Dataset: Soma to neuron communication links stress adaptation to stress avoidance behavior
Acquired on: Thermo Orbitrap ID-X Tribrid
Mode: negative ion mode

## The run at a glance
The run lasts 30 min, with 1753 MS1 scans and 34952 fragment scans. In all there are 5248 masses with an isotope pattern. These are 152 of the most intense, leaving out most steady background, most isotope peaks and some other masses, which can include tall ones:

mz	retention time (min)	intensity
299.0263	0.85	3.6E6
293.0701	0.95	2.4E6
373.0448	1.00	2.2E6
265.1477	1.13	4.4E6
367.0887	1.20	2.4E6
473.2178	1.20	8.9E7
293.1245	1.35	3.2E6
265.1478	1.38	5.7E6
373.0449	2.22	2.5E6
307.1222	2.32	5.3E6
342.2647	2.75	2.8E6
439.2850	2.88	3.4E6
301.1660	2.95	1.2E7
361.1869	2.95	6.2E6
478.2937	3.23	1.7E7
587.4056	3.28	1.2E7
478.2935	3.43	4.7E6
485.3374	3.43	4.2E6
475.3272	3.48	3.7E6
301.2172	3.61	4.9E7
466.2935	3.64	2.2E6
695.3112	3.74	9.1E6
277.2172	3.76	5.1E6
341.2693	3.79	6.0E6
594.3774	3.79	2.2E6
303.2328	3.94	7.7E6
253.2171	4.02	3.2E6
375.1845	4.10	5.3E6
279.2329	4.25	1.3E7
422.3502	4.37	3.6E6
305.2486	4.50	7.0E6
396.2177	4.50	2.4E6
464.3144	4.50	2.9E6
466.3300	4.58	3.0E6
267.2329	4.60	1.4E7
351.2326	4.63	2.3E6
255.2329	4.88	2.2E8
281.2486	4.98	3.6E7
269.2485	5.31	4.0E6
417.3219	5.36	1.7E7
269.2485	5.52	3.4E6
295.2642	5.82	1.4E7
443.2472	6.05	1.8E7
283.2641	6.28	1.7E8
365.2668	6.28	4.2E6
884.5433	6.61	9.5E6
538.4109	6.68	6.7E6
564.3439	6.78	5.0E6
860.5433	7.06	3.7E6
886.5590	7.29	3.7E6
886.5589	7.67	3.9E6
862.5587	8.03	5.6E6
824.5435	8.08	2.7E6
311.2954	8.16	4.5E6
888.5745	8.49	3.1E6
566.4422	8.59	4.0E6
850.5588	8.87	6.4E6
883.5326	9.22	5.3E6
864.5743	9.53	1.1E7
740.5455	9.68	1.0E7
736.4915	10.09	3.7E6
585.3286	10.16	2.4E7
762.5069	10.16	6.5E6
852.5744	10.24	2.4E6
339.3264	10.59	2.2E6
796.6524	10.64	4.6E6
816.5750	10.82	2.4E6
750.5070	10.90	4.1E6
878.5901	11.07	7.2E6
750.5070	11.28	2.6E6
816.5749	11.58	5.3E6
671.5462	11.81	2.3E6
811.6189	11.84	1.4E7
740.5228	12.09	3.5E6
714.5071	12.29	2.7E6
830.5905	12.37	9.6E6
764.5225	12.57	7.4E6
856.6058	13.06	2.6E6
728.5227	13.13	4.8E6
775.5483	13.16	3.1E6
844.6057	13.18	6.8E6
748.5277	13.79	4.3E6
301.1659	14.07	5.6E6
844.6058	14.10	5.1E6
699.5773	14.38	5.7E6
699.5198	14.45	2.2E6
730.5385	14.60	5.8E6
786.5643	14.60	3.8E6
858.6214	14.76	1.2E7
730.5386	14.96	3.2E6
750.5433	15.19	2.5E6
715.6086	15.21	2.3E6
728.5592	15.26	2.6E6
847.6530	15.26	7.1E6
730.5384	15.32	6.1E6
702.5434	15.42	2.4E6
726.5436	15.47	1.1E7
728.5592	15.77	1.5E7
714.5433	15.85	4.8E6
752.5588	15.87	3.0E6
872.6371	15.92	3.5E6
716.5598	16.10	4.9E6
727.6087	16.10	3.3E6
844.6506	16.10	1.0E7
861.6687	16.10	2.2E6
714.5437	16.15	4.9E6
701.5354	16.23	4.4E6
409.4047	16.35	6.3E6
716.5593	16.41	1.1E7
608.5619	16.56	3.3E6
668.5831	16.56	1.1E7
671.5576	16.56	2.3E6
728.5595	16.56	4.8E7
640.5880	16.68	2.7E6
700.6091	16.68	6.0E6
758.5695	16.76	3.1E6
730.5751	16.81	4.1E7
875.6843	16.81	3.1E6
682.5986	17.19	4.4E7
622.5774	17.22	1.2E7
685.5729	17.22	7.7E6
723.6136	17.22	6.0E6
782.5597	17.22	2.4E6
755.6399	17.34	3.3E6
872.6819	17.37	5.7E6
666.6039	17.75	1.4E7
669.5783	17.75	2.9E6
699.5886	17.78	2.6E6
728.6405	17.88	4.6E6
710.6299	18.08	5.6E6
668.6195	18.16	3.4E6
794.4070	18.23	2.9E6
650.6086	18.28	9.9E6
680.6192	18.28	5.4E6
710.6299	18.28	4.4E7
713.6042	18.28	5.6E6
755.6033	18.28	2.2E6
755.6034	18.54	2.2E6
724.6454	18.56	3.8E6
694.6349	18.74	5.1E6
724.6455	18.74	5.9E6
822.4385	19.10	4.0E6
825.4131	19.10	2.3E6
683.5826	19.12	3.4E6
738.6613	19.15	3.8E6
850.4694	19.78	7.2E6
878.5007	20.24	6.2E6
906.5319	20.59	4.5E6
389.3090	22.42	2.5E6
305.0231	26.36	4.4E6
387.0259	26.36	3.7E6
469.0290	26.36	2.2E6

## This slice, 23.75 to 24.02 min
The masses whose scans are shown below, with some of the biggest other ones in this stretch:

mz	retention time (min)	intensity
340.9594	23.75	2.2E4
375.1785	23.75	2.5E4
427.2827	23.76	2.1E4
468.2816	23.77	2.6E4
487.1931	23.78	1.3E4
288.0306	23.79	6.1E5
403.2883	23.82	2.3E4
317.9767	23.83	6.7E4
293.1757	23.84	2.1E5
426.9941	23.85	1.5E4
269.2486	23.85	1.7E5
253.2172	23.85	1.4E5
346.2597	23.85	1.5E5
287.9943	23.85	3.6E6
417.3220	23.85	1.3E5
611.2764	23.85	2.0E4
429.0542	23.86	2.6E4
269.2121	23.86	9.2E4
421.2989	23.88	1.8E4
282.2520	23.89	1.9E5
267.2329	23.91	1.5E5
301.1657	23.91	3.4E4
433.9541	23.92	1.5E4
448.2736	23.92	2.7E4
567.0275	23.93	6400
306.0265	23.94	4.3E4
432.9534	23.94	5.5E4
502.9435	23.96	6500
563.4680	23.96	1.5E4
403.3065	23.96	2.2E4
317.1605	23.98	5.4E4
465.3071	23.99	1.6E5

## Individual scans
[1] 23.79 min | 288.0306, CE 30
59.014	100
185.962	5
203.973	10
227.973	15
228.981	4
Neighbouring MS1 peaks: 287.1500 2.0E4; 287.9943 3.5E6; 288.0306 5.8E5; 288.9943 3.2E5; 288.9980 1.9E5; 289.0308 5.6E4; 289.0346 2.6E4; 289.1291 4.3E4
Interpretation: Formula candidates: C7H15NO7PS-, score 0.12. The spectrum may be mixed.

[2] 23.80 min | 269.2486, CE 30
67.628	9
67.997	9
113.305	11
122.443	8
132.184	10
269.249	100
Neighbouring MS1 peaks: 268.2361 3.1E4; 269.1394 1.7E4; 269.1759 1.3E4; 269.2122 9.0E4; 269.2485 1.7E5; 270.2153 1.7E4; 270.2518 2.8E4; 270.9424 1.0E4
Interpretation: The ion is C17H33O2-. This scan alone may not settle the call.

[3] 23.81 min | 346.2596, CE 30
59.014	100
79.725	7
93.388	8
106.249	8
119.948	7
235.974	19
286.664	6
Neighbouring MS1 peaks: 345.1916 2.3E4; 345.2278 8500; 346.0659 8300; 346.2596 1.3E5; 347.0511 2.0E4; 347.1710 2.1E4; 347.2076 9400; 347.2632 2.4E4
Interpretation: The ion is C18H36NO5-.
Annotated peaks: 59.014 C2H3O2-
Candidates for C16H33NO3 [M+CH3COO]-, with the chance of each: Lauryl diethanolamide, CCCCCCCCCCCC(=O)N(CCO)CCO: 28% | N-[2-(2-hydroxyethoxy)ethyl]dodecanamide, CCCCCCCCCCCC(=O)NCCOCCO: 4% | something else: 68%

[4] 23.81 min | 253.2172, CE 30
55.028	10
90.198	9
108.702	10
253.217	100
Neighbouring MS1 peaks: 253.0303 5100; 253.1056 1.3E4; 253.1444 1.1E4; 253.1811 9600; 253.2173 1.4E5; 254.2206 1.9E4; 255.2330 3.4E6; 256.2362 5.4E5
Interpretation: The ion is C16H29O2-. This scan alone may not settle the call.

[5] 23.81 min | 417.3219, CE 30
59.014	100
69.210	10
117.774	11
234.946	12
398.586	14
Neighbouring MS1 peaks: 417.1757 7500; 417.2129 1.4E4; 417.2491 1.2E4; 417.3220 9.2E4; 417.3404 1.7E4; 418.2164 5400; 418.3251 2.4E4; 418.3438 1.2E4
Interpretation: The ion is C23H45O6-. This scan alone may not settle the call.
Annotated peaks: 59.014 C2H3O2-

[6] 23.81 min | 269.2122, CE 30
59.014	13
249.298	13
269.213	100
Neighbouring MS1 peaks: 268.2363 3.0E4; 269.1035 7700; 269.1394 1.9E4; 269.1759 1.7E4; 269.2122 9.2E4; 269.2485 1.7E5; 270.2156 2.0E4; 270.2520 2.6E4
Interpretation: Ion formula probably C16H29O3-. This scan alone may not settle the call. The spectrum may be mixed.
Annotated peaks: 59.014 C2H3O2- | 269.213 precursor

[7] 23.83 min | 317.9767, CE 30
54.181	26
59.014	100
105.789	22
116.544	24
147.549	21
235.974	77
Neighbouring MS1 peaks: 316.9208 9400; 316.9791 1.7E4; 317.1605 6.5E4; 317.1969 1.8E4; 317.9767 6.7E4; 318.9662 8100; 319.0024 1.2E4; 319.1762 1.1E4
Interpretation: Reads as salt cluster ion (C6H11NO8PNaK-).

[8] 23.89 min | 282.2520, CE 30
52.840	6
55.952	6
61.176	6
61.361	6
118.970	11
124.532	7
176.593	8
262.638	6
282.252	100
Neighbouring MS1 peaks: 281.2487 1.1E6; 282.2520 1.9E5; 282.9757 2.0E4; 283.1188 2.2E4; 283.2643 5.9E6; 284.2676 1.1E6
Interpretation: Ion formula probably C18H33O2-. The selected precursor is its M+1 isotope peak.

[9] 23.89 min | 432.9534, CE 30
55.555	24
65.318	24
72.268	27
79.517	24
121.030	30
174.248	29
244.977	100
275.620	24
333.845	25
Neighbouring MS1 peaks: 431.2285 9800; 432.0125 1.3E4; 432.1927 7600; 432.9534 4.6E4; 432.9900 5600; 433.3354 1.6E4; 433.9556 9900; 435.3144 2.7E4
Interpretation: Likely inorganic or metal-containing ion. This scan alone may not settle the call.

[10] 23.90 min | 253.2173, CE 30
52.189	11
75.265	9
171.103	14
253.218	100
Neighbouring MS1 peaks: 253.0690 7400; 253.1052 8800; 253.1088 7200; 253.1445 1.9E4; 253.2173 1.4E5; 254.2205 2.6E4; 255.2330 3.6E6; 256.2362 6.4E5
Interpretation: Ion formula probably C16H29O2-. This scan alone may not settle the call.

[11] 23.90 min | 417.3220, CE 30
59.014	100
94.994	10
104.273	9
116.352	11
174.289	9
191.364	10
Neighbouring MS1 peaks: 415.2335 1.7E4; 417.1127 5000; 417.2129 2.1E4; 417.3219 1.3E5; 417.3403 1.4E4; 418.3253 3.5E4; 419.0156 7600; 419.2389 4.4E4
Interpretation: The ion is C23H45O6-. This scan alone may not settle the call.
Annotated peaks: 59.014 C2H3O2-

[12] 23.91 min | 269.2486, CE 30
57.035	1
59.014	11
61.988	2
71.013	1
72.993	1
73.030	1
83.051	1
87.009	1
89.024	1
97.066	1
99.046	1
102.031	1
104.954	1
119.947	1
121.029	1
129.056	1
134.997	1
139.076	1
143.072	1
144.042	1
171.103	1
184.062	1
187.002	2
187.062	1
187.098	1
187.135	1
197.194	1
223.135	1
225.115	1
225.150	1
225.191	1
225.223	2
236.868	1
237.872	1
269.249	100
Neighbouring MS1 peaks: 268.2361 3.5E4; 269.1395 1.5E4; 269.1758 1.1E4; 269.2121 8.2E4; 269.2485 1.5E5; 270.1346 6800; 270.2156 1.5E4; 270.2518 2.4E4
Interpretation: The ion is C17H33O2-.
Annotated peaks: 57.035 C3H5O- | 59.014 C2H3O2- | 71.013 C3H3O2- (C14H30 lost) | 73.030 C3H5O2- (C14H28 lost) | 83.051 C5H7O- (C12H26O lost) | 97.066 C6H9O- (C11H24O lost) | 99.046 C5H7O2- (C12H26 lost) | 225.223 C15H29O- (C2H4O lost) | 269.249 precursor

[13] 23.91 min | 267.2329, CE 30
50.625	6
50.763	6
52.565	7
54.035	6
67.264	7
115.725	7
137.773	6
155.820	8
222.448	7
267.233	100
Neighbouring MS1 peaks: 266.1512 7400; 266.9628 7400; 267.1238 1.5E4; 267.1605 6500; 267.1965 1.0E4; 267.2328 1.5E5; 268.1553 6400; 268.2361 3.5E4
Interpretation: Ion formula probably C17H31O2-. This scan alone may not settle the call.

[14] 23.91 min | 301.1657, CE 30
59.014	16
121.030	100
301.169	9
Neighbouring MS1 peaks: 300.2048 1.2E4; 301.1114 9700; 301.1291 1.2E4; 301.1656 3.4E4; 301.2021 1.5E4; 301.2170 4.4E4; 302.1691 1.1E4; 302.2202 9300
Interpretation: The ion is C15H25O6-. This scan alone may not settle the call. The spectrum may be mixed.
Annotated peaks: 59.014 C2H3O2- | 121.030 C7H5O2- | 301.169 precursor

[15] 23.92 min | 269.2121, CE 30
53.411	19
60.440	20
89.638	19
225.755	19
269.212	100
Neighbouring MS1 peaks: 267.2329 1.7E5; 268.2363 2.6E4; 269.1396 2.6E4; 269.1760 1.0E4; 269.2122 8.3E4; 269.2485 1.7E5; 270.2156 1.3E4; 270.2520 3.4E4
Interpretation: Ion formula probably C16H29O3-. This scan alone may not settle the call. The spectrum may be mixed.

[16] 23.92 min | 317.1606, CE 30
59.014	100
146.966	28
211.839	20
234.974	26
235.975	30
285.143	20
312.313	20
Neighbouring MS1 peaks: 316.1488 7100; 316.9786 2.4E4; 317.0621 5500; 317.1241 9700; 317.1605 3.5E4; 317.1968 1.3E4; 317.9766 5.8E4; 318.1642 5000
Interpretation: Ion formula probably C15H25O7-. This scan alone may not settle the call. Much of the strong signal is not assigned to this ion. The spectrum may be mixed.

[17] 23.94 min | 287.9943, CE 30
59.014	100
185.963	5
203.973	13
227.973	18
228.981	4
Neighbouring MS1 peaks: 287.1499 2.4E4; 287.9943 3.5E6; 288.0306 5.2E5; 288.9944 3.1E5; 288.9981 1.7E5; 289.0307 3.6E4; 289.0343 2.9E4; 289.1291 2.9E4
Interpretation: Mass differences fit C2H4O2 to 227.973. Formula candidates: C6H11NO8PS-, score 0.41; C8H8N3O5P2-, score 0.34.

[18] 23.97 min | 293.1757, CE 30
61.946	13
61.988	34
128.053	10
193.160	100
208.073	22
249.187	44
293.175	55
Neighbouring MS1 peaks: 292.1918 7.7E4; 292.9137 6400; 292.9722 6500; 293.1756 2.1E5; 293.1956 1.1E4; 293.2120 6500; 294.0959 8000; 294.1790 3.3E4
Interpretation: The ion is C17H25O4-. This scan alone may not settle the call.

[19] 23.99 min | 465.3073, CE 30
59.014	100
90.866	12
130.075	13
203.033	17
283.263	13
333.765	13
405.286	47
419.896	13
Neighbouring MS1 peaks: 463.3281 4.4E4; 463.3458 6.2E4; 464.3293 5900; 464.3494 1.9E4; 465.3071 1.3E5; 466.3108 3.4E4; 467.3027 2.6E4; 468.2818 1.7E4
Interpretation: Mass differences fit C2H4O2 to 405.286. Formula candidates: C24H41N4O5-, score 0.08.

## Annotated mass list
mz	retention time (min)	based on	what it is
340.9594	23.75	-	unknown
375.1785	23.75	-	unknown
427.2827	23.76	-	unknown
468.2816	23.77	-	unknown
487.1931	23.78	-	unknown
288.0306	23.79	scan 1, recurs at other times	unknown (perhaps background, or a peak's tail)
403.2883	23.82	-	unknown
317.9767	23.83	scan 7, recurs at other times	probably a salt cluster ion (perhaps background, or a peak's tail)
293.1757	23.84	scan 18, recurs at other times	probably C17H25O4- (perhaps background, or a peak's tail)
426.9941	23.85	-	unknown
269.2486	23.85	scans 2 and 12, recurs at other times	probably C17H33O2- (perhaps background, or a peak's tail)
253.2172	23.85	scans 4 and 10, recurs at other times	probably C16H29O2- (perhaps background, or a peak's tail)
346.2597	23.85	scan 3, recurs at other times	C18H36NO5- (perhaps background, or a peak's tail)
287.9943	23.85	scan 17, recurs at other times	unknown (perhaps background, or a peak's tail)
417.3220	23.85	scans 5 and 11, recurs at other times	probably C23H45O6- (perhaps background, or a peak's tail)
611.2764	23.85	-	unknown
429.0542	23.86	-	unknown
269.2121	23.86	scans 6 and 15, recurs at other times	tentatively C16H29O3- (the spectrum may be mixed) (perhaps background, or a peak's tail)
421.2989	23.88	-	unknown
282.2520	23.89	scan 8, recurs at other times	perhaps an isotope peak of C18H33O2- (perhaps background, or a peak's tail)
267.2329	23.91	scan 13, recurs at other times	tentatively C17H31O2- (perhaps background, or a peak's tail)
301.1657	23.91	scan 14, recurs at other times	probably C15H25O6- (the spectrum may be mixed) (perhaps background, or a peak's tail)
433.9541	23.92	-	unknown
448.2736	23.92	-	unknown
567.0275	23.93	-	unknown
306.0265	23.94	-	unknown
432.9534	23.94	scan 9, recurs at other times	probably an inorganic or metal-containing ion (perhaps background, or a peak's tail)
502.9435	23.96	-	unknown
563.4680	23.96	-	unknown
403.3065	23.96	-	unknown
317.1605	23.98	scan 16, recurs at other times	tentatively C15H25O7- (the spectrum may be mixed) (perhaps background, or a peak's tail)
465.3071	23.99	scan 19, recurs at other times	unknown (perhaps background, or a peak's tail)